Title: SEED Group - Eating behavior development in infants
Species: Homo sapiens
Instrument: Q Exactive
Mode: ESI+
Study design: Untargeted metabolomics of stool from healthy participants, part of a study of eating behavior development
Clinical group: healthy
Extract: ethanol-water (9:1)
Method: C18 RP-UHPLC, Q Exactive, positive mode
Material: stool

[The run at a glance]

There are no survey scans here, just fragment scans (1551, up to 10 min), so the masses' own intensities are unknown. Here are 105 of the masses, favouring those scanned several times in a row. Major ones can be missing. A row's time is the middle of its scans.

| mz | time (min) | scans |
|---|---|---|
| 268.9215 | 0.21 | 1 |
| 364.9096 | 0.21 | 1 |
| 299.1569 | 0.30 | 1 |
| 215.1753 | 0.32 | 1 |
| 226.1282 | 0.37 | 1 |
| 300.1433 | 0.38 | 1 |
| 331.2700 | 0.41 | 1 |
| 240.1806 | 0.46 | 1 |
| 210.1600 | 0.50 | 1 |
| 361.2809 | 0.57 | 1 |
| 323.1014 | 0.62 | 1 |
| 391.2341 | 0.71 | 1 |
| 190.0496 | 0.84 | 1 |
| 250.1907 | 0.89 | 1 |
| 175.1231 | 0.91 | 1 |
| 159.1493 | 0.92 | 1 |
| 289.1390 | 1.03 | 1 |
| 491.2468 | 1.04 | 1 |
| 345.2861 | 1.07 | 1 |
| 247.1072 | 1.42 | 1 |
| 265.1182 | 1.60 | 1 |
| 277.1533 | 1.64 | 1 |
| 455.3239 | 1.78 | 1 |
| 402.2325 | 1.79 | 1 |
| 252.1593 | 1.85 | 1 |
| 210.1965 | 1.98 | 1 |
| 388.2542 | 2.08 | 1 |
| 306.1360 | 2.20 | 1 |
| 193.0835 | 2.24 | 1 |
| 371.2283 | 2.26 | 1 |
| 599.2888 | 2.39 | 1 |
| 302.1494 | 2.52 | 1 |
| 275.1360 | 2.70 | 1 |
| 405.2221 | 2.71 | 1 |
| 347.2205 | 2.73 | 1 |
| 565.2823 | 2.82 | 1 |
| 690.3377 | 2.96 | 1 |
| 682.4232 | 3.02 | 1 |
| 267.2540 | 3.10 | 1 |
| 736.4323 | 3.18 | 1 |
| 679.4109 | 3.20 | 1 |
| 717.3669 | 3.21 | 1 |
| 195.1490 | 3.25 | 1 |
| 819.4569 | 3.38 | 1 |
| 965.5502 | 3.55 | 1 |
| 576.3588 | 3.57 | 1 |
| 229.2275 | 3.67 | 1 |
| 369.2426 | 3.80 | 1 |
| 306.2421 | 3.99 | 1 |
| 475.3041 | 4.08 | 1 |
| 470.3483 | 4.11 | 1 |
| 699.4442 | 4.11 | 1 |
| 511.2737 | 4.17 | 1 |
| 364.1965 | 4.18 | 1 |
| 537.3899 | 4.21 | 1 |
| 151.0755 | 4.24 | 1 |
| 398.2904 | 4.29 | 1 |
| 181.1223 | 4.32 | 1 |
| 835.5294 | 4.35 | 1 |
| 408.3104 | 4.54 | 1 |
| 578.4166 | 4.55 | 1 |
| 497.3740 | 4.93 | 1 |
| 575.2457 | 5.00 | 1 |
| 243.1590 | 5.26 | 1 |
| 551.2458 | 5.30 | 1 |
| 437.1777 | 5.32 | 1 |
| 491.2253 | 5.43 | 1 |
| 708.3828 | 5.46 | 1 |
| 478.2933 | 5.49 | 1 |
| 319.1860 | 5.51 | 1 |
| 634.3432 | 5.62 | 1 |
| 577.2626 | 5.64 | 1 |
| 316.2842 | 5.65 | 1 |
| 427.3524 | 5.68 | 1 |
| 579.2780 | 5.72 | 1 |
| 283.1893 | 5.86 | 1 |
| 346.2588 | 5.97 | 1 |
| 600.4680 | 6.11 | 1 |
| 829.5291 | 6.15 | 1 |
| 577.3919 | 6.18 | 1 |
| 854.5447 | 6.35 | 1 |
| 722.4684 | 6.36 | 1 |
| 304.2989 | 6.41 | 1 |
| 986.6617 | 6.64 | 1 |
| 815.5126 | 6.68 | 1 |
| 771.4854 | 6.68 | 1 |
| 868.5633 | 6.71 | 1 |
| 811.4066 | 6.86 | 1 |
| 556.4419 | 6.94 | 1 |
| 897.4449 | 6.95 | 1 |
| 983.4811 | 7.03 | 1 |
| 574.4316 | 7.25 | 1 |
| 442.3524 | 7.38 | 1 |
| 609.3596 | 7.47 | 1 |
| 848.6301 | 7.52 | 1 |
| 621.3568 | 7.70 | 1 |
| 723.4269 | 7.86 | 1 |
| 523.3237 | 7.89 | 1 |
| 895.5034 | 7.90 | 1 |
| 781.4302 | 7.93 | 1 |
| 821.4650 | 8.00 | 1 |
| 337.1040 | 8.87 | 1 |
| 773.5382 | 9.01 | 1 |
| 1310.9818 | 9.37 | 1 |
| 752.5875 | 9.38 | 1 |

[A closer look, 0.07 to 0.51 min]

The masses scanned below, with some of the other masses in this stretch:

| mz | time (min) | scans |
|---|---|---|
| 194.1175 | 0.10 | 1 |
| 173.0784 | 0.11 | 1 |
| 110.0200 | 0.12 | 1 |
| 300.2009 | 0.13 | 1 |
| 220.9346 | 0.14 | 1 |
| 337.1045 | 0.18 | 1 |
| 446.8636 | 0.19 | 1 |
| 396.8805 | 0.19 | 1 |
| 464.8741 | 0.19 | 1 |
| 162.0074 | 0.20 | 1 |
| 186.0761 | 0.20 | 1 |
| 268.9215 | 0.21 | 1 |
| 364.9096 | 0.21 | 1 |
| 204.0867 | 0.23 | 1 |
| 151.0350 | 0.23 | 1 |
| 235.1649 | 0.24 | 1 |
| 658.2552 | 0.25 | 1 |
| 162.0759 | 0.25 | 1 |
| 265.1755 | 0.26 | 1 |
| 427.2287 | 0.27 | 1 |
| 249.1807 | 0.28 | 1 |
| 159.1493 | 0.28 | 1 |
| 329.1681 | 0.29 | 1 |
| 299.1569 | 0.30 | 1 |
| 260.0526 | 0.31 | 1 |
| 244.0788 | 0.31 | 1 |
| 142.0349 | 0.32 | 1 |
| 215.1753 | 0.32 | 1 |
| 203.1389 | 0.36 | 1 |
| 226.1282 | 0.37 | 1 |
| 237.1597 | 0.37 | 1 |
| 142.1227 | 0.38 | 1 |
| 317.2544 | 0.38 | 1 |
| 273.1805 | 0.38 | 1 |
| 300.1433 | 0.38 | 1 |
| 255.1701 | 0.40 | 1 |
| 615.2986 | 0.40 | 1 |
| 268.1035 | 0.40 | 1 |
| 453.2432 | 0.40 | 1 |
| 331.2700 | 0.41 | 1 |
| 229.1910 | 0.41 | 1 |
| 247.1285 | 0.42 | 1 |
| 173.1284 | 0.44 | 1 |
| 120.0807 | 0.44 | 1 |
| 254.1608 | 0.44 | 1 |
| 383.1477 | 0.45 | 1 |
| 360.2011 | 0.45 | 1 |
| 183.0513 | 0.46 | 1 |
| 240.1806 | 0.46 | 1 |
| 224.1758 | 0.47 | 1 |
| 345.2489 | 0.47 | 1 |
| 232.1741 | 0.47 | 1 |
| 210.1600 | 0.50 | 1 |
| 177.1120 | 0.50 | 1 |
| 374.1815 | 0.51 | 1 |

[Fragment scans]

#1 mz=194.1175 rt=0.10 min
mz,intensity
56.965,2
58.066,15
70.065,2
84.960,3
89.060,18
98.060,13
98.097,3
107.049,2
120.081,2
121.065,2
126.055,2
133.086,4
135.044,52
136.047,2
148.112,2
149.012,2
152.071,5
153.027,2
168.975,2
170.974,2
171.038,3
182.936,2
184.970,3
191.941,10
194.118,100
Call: Composition C11H16NO2+; not identified further. (p = 0.99).
Peaks:
- m/z 58.066 C3H8N+
- m/z 70.065 C4H8N+
- m/z 98.060 C5H8NO+ (loss of C6H8O)
- m/z 98.097 C6H12N+ (loss of C5H4O2)
- m/z 121.065 C8H9O+ (loss of C3H7NO)
- m/z 126.055 C6H8NO2+ (loss of C5H8)
- m/z 135.044 C8H7O2+ (loss of C3H9N)
- m/z 148.112 C10H14N+ (loss of CH2O2)
- m/z 152.071 C8H10NO2+ (loss of C3H6)
- m/z 194.118 precursor
Candidates for C11H16NO2 [M]+, with the chance of each:
- C[N+](C)(C)CC(=O)c1ccc(O)cc1 (in silico), p=6%
- (4-carboxyphenyl)methyl-trimethylazanium, C[N+](C)(C)Cc1ccc(C(=O)O)cc1, p=4%
- other, p=90%

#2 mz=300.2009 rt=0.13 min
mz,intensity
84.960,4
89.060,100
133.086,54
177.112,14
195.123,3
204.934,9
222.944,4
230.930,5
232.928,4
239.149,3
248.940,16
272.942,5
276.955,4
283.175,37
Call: C12H26O7, seen as [M+NH4]+; assigned to Hexaethylene glycol, OCCOCCOCCOCCOCCOCCO. (p = 0.91). Likely class: Organooxygen compounds.
Peaks:
- m/z 89.060 C4H9O2+ (piece *CCOCCO)
- m/z 283.175 C12H27O7+ (loss of NH3)
Candidates for C12H26O7 [M+NH4]+, with the chance of each:
- Hexaethylene glycol, OCCOCCOCCOCCOCCOCCO, p=91%
- other, p=9%

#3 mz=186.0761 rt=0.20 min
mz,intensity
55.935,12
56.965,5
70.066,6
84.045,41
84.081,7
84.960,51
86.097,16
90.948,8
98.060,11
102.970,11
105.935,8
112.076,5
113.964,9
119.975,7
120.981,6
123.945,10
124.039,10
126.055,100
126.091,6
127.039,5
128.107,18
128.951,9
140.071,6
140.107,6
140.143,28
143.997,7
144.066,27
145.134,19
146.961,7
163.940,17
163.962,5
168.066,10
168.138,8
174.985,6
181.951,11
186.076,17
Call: Composition C8H12NO4+; not identified further. (p = 1.00).
Peaks:
- m/z 70.066 C4H8N+
- m/z 84.045 C4H6NO+
- m/z 84.081 C5H10N+
- m/z 86.097 C5H12N+ (loss of C3O4)
- m/z 98.060 C5H8NO+ (loss of C3H4O3)
- m/z 112.076 C6H10NO+ (loss of C2H2O3)
- m/z 124.039 C6H6NO2+ (loss of C2H6O2)
- m/z 126.055 C6H8NO2+ (loss of C2H4O2)
- m/z 127.039 C6H7O3+ (loss of C2H5NO)
- m/z 140.071 C7H10NO2+ (loss of CH2O2)
- m/z 144.066 C6H10NO3+ (loss of C2H2O)
- m/z 168.066 C8H10NO3+ (loss of H2O)
- m/z 186.076 precursor
Candidates for C8H13NO5 [M+H-H2O]+, with the chance of each:
- CC(=O)NC1C2OCC(O2)C(O)C1O, p=17%
- other, p=83%

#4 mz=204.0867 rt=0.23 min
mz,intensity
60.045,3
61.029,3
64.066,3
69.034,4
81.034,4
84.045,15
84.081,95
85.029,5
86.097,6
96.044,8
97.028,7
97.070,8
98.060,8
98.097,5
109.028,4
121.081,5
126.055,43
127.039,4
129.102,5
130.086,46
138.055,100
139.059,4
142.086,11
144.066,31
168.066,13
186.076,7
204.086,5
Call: [M+H-H2O]+ of C8H15NO6; a weak lead is N-acetylglucosamine, CC(=O)NC1C(O)OC(CO)C(O)C1O or something close to it. (p = 0.60). Likely class: Organooxygen compounds.
Peaks:
- m/z 84.045 C4H6NO+
- m/z 84.081 C5H10N+
- m/z 85.029 C4H5O2+
- m/z 86.097 C5H12N+
- m/z 96.044 C5H6NO+
- m/z 97.028 C5H5O2+
- m/z 98.060 C5H8NO+
- m/z 98.097 C6H12N+
- m/z 109.028 C6H5O2+
- m/z 126.055 C6H8NO2+ (loss of C2H6O3)
- m/z 127.039 C6H7O3+ (loss of C2H7NO2)
- m/z 130.086 C6H12NO2+ (loss of C2H2O3)
- m/z 138.055 C7H8NO2+
- m/z 142.086 C7H12NO2+ (loss of CH2O3)
- m/z 144.066 C6H10NO3+ (loss of C2H4O2)
- m/z 168.066 C8H10NO3+ (loss of 2 H2O)
- m/z 186.076 C8H12NO4+ (loss of H2O)
- m/z 204.086 precursor
Candidates, with the chance of each:
- N-acetylglucosamine, CC(=O)NC1C(O)OC(CO)C(O)C1O as [M+H-H2O]+, p=37%
- CC1=NC2C(O1)OC(CO)C(O)C2O as [M+H]+, p=7%
- N-Acetyl-D-Mannosamine, CC(=O)NC(C=O)C(O)C(O)C(O)CO as [M+H-H2O]+, p=5%
- other, p=51%

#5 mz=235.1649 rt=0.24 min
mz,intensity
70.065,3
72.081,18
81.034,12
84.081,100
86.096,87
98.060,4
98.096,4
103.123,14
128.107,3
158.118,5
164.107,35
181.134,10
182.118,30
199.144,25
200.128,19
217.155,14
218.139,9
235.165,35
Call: Ion C10H23N2O4+, likely [M+H]+ of C10H22N2O4; structure open. (p = 0.97). Likely class: Organooxygen compounds.
Peaks:
- m/z 72.081 C4H10N+
- m/z 81.034 C5H5O+
- m/z 84.081 C5H10N+
- m/z 86.096 C5H12N+
- m/z 98.096 C6H12N+
- m/z 103.123 C5H15N2+
- m/z 158.118 C8H16NO2+ (loss of C2H7NO2)
- m/z 164.107 C10H14NO+
- m/z 181.134 C10H17N2O+ (loss of 3 H2O)
- m/z 182.118 C10H16NO2+ (loss of 2 H2O + NH3)
- m/z 199.144 C10H19N2O2+ (loss of 2 H2O)
- m/z 200.128 C10H18NO3+ (loss of H2O + NH3)
- m/z 217.155 C10H21N2O3+ (loss of H2O)
- m/z 218.139 C10H20NO4+ (loss of NH3)
- m/z 235.165 precursor
Candidates for C10H22N2O4 [M+H]+, with the chance of each:
- 1-(5-aminopentylamino)-3,4,5-trihydroxypentan-2-one, NCCCCCNCC(=O)C(O)C(O)CO, p=39%
- NCCCCCNCC1OC(O)C(O)C1O (in silico), p=3%
- other, p=58%

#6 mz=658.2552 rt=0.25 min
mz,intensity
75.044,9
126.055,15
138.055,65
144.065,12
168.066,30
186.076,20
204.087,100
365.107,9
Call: Glycan Le-Y Tetra, CC(=O)NC1C(O)OC(CO)C(OC2OC(CO)C(O)C(O)C2OC2OC(C)C(O)C(O)C2O)C1OC1OC(C)C(O)C(O)C1O or a close isomer (C26H45NO19, [M+H-H2O]+). (p = 0.93). Likely class: Organooxygen compounds.
Peaks:
- m/z 75.044 C3H7O2+
- m/z 126.055 C6H8NO2+
- m/z 138.055 C7H8NO2+
- m/z 144.065 C6H10NO3+
- m/z 168.066 C8H10NO3+
- m/z 186.076 C8H12NO4+
- m/z 204.087 C8H14NO5+
- m/z 365.107 C14H21O11+

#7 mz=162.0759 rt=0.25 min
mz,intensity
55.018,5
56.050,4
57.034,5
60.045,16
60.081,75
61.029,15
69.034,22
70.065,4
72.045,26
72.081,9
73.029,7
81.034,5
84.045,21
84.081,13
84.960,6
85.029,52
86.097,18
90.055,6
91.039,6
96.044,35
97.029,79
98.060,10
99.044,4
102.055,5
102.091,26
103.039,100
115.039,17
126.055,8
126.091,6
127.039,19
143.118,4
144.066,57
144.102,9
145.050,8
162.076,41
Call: Composition C6H12NO4+; not identified further. (p = 1.00).
Peaks:
- m/z 55.018 C3H3O+
- m/z 57.034 C3H5O+
- m/z 60.045 C2H6NO+
- m/z 60.081 C3H10N+
- m/z 61.029 C2H5O2+
- m/z 69.034 C4H5O+ (loss of C2H7NO3)
- m/z 70.065 C4H8N+ (loss of C2H4O4)
- m/z 72.045 C3H6NO+ (loss of C3H6O3)
- m/z 72.081 C4H10N+ (loss of C2H2O4)
- m/z 73.029 C3H5O2+ (loss of C3H7NO2)
- m/z 81.034 C5H5O+
- m/z 84.045 C4H6NO+ (loss of C2H6O3)
- m/z 84.081 C5H10N+ (loss of CH2O4)
- m/z 85.029 C4H5O2+ (loss of C2H7NO2)
- m/z 90.055 C3H8NO2+ (loss of C3H4O2)
- m/z 91.039 C3H7O3+ (loss of C3H5NO)
- m/z 96.044 C5H6NO+
- m/z 97.029 C5H5O2+
- m/z 98.060 C5H8NO+ (loss of CH2O2 + H2O)
- m/z 99.044 C5H7O2+ (loss of CH5NO2)
- m/z 102.055 C4H8NO2+ (loss of C2H4O2)
- m/z 103.039 C4H7O3+ (loss of C2H5NO)
- m/z 115.039 C5H7O3+ (loss of CH5NO)
- m/z 126.055 C6H8NO2+ (loss of 2 H2O)
- m/z 127.039 C6H7O3+ (loss of H2O + NH3)
- m/z 144.066 C6H10NO3+ (loss of H2O)
- m/z 145.050 C6H9O4+ (loss of NH3)
- m/z 162.076 precursor

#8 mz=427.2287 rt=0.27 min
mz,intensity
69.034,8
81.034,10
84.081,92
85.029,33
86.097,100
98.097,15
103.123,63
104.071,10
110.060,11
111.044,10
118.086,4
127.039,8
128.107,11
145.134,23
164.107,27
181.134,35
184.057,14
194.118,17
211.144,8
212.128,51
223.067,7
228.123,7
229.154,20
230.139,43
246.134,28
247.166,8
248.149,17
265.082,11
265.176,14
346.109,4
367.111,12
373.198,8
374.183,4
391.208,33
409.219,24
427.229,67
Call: Ion C17H35N2O10+, likely [M+H]+ of C17H34N2O10; structure open. (p = 0.93). Likely class: Organooxygen compounds.
Peaks:
- m/z 69.034 C4H5O+
- m/z 81.034 C5H5O+
- m/z 84.081 C5H10N+
- m/z 85.029 C4H5O2+
- m/z 86.097 C5H12N+
- m/z 98.097 C6H12N+
- m/z 103.123 C5H15N2+
- m/z 104.071 C4H10NO2+
- m/z 110.060 C6H8NO+
- m/z 111.044 C6H7O2+
- m/z 118.086 C5H12NO2+
- m/z 127.039 C6H7O3+
- m/z 128.107 C7H14NO+
- m/z 145.134 C7H17N2O+
- m/z 164.107 C10H14NO+
- m/z 181.134 C10H17N2O+
- m/z 194.118 C11H16NO2+
- m/z 211.144 C11H19N2O2+
- m/z 212.128 C11H18NO3+
- m/z 228.123 C11H18NO4+
- m/z 229.154 C11H21N2O3+
- m/z 230.139 C11H20NO4+
- m/z 246.134 C11H20NO5+
- m/z 247.166 C11H23N2O4+
- m/z 248.149 C11H22NO5+
- m/z 265.176 C11H25N2O5+
- m/z 373.198 C17H29N2O7+ (loss of 3 H2O)
- m/z 391.208 C17H31N2O8+ (loss of 2 H2O)
- m/z 409.219 C17H33N2O9+ (loss of H2O)
- m/z 427.229 precursor

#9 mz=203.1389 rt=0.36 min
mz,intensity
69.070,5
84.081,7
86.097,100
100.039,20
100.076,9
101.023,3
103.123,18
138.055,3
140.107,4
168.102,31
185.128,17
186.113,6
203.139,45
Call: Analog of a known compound (NCCCCNC(=O)CCC(=O)O); mass difference +14.0157, +CH2. Formula C9H18N2O3, [M+H]+. The link is tentative.
Peaks:
- m/z 69.070 C5H9+
- m/z 86.097 C5H12N+
- m/z 100.039 C4H6NO2+
- m/z 101.023 C4H5O3+
- m/z 140.107 C8H14NO+ (loss of CH5NO2)
- m/z 168.102 C9H14NO2+ (loss of H2O + NH3)
- m/z 186.113 C9H16NO3+ (loss of NH3)
- m/z 203.139 precursor

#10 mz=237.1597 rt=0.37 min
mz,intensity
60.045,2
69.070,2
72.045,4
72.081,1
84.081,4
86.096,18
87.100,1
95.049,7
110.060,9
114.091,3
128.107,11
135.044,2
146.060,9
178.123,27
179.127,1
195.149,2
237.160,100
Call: Ion C13H21N2O2+, likely [M+H]+ of C13H20N2O2; structure open. (p = 0.97).
Peaks:
- m/z 60.045 C2H6NO+
- m/z 69.070 C5H9+
- m/z 72.045 C3H6NO+
- m/z 84.081 C5H10N+
- m/z 86.096 C5H12N+
- m/z 95.049 C6H7O+
- m/z 110.060 C6H8NO+
- m/z 114.091 C6H12NO+
- m/z 128.107 C7H14NO+
- m/z 135.044 C8H7O2+
- m/z 178.123 C11H16NO+ (loss of C2H5NO)
- m/z 195.149 C11H19N2O+ (loss of C2H2O)
- m/z 237.160 precursor
Candidates for C13H20N2O2 [M+H]+, with the chance of each:
- CC(=O)NCCCCCNc1ccc(O)cc1 (in silico), p=20%
- other, p=80%

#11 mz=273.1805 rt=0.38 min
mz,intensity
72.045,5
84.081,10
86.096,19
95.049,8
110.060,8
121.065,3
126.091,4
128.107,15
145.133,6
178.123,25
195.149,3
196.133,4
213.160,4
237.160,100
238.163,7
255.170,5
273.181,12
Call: Ion C13H25N2O4+, likely [M+H]+ of C13H24N2O4; structure open. (p = 0.95).
Peaks:
- m/z 72.045 C3H6NO+
- m/z 84.081 C5H10N+
- m/z 86.096 C5H12N+
- m/z 95.049 C6H7O+
- m/z 110.060 C6H8NO+
- m/z 128.107 C7H14NO+
- m/z 145.133 C7H17N2O+
- m/z 178.123 C11H16NO+
- m/z 196.133 C11H18NO2+ (loss of C2H7NO2)
- m/z 213.160 C11H21N2O2+ (loss of C2H4O2)
- m/z 237.160 C13H21N2O2+ (loss of 2 H2O)
- m/z 255.170 C13H23N2O3+ (loss of H2O)
- m/z 273.181 precursor

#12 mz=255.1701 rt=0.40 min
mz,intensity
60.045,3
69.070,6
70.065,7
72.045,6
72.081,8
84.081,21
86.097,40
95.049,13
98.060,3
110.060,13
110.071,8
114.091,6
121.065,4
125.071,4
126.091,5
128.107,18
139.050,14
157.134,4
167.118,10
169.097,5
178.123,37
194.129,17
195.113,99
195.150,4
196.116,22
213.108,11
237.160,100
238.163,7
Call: Comes out with scan 11, and together they fit one molecule, C13H24N2O4, as [M+H]+ there and [M+H-H2O]+ here. That would make the ion C13H23N2O3+.
Peaks:
- m/z 69.070 C5H9+
- m/z 70.065 C4H8N+
- m/z 72.045 C3H6NO+
- m/z 72.081 C4H10N+
- m/z 84.081 C5H10N+
- m/z 86.097 C5H12N+
- m/z 95.049 C6H7O+
- m/z 110.060 C6H8NO+
- m/z 114.091 C6H12NO+
- m/z 121.065 C8H9O+
- m/z 125.071 C6H9N2O+
- m/z 126.091 C7H12NO+
- m/z 128.107 C7H14NO+
- m/z 139.050 C6H7N2O2+
- m/z 157.134 C8H17N2O+ (loss of C5H6O2)
- m/z 167.118 C9H15N2O+ (loss of C4H8O2)
- m/z 169.097 C8H13N2O2+ (loss of C5H10O)
- m/z 178.123 C11H16NO+ (loss of C2H7NO2)
- m/z 195.113 C10H15N2O2+ (loss of C3H8O)
- m/z 237.160 C13H21N2O2+ (loss of H2O)
Candidates for C13H22N2O3 [M+H]+, with the chance of each:
- CC(=O)NCCCCCNCc1ccc(CO)o1 (in silico), p=15%
- other, p=85%

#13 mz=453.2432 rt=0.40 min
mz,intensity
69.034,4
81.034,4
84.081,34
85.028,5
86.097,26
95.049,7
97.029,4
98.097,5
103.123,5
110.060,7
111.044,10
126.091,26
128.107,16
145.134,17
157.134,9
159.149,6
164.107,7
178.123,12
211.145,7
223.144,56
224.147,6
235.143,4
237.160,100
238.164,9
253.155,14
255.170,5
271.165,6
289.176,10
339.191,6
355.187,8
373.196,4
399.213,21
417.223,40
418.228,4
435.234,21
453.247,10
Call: Mass differences fit H2O to 435.234, 2 H2O to 417.223, 3 H2O to 399.213. Candidate ion formulas, none certain: C19H37N2O10+ 0.58. Top candidate: [M+H]+ of C19H36N2O10. Under C19H37N2O10+: peaks explained: 435.234 C19H35N2O9+, 417.223 C19H33N2O8+, 399.213 C19H31N2O7+, 355.187 C17H27N2O6+, 339.191 C17H27N2O5+, 289.176 C13H25N2O5+, 271.165 C13H23N2O4+, 255.170 C13H23N2O3+, 237.160 C13H21N2O2+, 223.144 C12H19N2O2+, 211.145 C11H19N2O2+, 178.123 C11H16NO+, 164.107 C10H14NO+, 159.149 C8H19N2O+, 157.134 C8H17N2O+, 145.134 C7H17N2O+, 128.107 C7H14NO+, 126.091 C7H12NO+, 111.044 C6H7O2+, 110.060 C6H8NO+, 103.123 C5H15N2+, 98.097 C6H12N+, 95.049 C6H7O+, 86.097 C5H12N+, 85.028 C4H5O2+, 84.081 C5H10N+. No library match.

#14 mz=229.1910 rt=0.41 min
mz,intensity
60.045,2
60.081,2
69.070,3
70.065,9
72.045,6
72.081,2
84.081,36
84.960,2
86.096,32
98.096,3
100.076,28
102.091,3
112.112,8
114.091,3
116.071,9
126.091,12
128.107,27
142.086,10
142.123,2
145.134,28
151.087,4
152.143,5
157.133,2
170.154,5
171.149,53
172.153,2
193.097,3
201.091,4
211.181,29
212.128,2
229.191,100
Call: Composition C12H25N2O2+; not identified further. (p = 1.00). Likely class: Carboxylic acids and derivatives.
Peaks:
- m/z 69.070 C5H9+
- m/z 70.065 C4H8N+
- m/z 72.045 C3H6NO+
- m/z 84.081 C5H10N+
- m/z 86.096 C5H12N+
- m/z 98.096 C6H12N+
- m/z 100.076 C5H10NO+
- m/z 102.091 C5H12NO+
- m/z 112.112 C7H14N+
- m/z 114.091 C6H12NO+
- m/z 116.071 C5H10NO2+
- m/z 126.091 C7H12NO+
- m/z 128.107 C7H14NO+
- m/z 142.086 C7H12NO2+ (loss of C5H13N)
- m/z 145.134 C7H17N2O+ (loss of C5H8O)
- m/z 152.143 C10H18N+ (loss of C2H7NO2)
- m/z 170.154 C10H20NO+ (loss of C2H5NO)
- m/z 171.149 C9H19N2O+ (loss of C3H6O)
- m/z 211.181 C12H23N2O+ (loss of H2O)
- m/z 229.191 precursor

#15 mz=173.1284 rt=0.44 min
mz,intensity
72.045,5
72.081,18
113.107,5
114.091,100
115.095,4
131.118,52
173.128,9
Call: Neutral formula C8H16N2O2 ([M+H]+); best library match N-(4-acetamidobutyl)acetamide, SMILES N(CCCCNC(C)=O)C(C)=O. Belongs to Organic acids and derivatives > Carboxylic acids and derivatives.
Peaks:
- m/z 72.045 C3H6NO+
- m/z 72.081 C4H10N+
- m/z 113.107 C6H13N2+ (loss of C2H4O2)
- m/z 114.091 C6H12NO+ (piece *CCCCNC(C)=O)
- m/z 131.118 C6H15N2O+ (loss of C2H2O)
- m/z 173.128 precursor

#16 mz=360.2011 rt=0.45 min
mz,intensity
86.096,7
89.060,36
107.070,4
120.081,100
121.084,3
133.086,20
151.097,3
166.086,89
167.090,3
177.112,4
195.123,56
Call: Candidate ion formulas, none certain: C17H30NO7+ 0.66. Under C17H30NO7+: assigned ions: 195.123 C8H19O5+, 177.112 C8H17O4+, 166.086 C9H12NO2+, 89.060 C4H9O2+. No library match.

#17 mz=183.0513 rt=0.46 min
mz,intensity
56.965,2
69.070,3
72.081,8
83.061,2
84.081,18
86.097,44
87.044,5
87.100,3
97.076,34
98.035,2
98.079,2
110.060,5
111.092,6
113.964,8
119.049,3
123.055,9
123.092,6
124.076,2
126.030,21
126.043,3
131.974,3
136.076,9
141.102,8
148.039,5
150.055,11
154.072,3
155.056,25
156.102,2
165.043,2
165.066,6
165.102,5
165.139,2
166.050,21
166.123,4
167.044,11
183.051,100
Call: Ion formula probably C6H7N4O3+.

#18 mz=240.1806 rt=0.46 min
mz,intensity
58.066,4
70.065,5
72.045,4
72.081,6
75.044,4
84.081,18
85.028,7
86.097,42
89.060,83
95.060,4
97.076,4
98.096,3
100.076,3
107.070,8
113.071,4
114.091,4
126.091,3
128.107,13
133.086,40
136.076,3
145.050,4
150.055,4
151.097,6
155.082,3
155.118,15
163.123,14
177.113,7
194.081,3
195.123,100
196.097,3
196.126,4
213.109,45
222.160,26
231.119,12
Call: Ion formula probably C10H26NO5+. (p = 0.82).
Peaks:
- m/z 85.028 C4H5O2+
- m/z 89.060 C4H9O2+
- m/z 107.070 C4H11O3+
- m/z 151.097 C6H15O4+ (loss of C4H11NO)
- m/z 177.113 C8H17O4+
- m/z 195.123 C8H19O5+ (loss of C2H7N)

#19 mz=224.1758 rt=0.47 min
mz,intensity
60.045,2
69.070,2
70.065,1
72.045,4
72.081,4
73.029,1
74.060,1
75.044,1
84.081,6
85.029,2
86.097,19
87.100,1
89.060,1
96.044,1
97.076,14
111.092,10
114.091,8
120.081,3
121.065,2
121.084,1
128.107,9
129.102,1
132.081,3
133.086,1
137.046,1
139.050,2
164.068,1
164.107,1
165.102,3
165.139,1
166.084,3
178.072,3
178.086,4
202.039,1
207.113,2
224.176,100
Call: Composition C12H22N3O+; not identified further. (p = 0.93).
Peaks:
- m/z 60.045 C2H6NO+
- m/z 69.070 C5H9+
- m/z 70.065 C4H8N+
- m/z 72.045 C3H6NO+
- m/z 72.081 C4H10N+
- m/z 74.060 C3H8NO+
- m/z 84.081 C5H10N+
- m/z 86.097 C5H12N+
- m/z 96.044 C5H6NO+
- m/z 97.076 C5H9N2+
- m/z 111.092 C6H11N2+
- m/z 114.091 C6H12NO+
- m/z 120.081 C8H10N+
- m/z 121.065 C8H9O+
- m/z 128.107 C7H14NO+ (loss of C5H8N2)
- m/z 129.102 C6H13N2O+ (loss of C6H9N)
- m/z 132.081 C9H10N+
- m/z 164.107 C10H14NO+ (loss of C2H8N2)
- m/z 165.102 C9H13N2O+ (loss of C3H9N)
- m/z 165.139 C10H17N2+ (loss of C2H5NO)
- m/z 224.176 precursor

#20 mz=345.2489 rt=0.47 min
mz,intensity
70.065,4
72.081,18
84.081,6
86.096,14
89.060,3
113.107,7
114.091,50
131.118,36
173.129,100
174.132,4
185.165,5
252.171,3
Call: Elutes with scan 15, and the two masses fit one molecule, C8H16N2O2, as [M+H]+ there and [2M+H]+ here. The ion is then C16H33N4O4+.
Peaks:
- m/z 72.081 C4H10N+
- m/z 84.081 C5H10N+
- m/z 86.096 C5H12N+
- m/z 113.107 C6H13N2+
- m/z 114.091 C6H12NO+
- m/z 131.118 C6H15N2O+
- m/z 173.129 C8H17N2O2+
- m/z 185.165 C10H21N2O+

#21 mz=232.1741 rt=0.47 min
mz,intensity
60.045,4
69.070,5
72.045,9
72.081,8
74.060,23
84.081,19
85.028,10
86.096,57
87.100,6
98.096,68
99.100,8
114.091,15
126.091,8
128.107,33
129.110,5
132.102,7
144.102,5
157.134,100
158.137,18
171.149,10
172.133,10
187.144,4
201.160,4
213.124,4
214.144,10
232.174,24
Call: Ion formula probably C11H23N2O3+. The selected precursor is its M+1 isotope peak. (p = 0.75)

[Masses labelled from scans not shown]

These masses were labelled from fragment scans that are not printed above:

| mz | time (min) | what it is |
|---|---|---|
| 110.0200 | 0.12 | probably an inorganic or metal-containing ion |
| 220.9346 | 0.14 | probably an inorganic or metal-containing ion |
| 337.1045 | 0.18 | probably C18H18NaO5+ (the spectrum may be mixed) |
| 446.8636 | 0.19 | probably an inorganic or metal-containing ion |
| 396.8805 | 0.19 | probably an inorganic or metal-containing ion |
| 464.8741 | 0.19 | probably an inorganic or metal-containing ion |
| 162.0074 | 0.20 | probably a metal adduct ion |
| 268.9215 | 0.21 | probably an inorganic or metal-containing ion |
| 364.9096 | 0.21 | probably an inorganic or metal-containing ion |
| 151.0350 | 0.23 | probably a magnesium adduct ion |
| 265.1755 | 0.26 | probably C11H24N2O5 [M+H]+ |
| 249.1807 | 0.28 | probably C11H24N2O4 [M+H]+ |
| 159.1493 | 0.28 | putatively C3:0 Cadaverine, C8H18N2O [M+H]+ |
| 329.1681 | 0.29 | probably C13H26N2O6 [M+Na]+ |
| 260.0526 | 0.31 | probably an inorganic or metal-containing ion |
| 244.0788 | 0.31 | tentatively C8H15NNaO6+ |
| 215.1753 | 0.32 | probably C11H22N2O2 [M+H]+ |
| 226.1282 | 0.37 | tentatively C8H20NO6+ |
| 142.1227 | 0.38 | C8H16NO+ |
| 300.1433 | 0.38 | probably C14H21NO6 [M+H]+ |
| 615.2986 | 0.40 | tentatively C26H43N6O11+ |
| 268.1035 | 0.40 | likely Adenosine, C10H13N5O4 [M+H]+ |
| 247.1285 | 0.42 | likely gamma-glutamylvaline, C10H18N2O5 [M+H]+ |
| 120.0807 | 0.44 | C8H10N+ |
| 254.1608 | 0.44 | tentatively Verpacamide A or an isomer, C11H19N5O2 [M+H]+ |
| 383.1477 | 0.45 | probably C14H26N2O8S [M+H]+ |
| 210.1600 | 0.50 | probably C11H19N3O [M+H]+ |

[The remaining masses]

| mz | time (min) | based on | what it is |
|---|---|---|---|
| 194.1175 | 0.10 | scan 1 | C11H16NO2+ |
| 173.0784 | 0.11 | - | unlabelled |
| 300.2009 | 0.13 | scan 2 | Hexaethylene glycol, C12H26O7 [M+NH4]+, usually a lab contaminant |
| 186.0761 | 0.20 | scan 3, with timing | probably [M+H-2H2O]+ of the molecule that gives 204.0867 (tentatively N-acetylglucosamine or an isomer) |
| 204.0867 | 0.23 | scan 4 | tentatively N-acetylglucosamine or an isomer, C8H15NO6 [M+H-H2O]+ |
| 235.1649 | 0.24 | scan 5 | probably C10H22N2O4 [M+H]+ |
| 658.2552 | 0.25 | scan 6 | Glycan Le-Y Tetra or an isomer, C26H45NO19 [M+H-H2O]+ |
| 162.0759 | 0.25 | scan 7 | C6H12NO4+ |
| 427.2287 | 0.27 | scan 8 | probably C17H34N2O10 [M+H]+ |
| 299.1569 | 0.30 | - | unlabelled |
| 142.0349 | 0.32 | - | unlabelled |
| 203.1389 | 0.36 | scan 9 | probably C9H18N2O3 [M+H]+ |
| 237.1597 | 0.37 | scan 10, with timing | probably [M+H-2H2O]+ of the molecule that gives 273.1805 (C13H24N2O4) |
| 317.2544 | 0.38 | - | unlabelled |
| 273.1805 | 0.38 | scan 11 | probably C13H24N2O4 [M+H]+ |
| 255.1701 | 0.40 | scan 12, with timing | probably [M+H-H2O]+ of the molecule that gives 273.1805 (C13H24N2O4) |
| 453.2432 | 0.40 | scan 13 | unlabelled |
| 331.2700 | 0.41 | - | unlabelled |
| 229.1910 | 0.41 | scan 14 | C12H25N2O2+ |
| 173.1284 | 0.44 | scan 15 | putatively N-(4-acetamidobutyl)acetamide, C8H16N2O2 [M+H]+ |
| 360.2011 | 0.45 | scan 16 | unlabelled |
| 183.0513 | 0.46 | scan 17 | tentatively C6H7N4O3+ |
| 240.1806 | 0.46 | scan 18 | tentatively C10H26NO5+ |
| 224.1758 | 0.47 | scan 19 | C12H22N3O+ |
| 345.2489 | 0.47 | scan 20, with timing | probably [2M+H]+ of the molecule that gives 173.1284 (putatively N-(4-acetamidobutyl)acetamide) |
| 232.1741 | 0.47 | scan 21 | perhaps an isotope peak of C11H23N2O3+ |
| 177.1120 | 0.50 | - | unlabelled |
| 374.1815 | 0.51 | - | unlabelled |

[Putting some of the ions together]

- At 0.23 min, 2 masses probably come from one molecule, tentatively N-acetylglucosamine or an isomer (C8H15NO6): 204.0867 [M+H-H2O]+ and 186.0761 [M+H-2H2O]+.
- At 0.38 min, 3 masses probably come from one molecule, C13H24N2O4: 273.1805 [M+H]+, 255.1701 [M+H-H2O]+ and 237.1597 [M+H-2H2O]+.
- At 0.44 min, 2 masses probably come from one molecule, putatively N-(4-acetamidobutyl)acetamide (C8H16N2O2): 173.1284 [M+H]+ and 345.2489 [2M+H]+.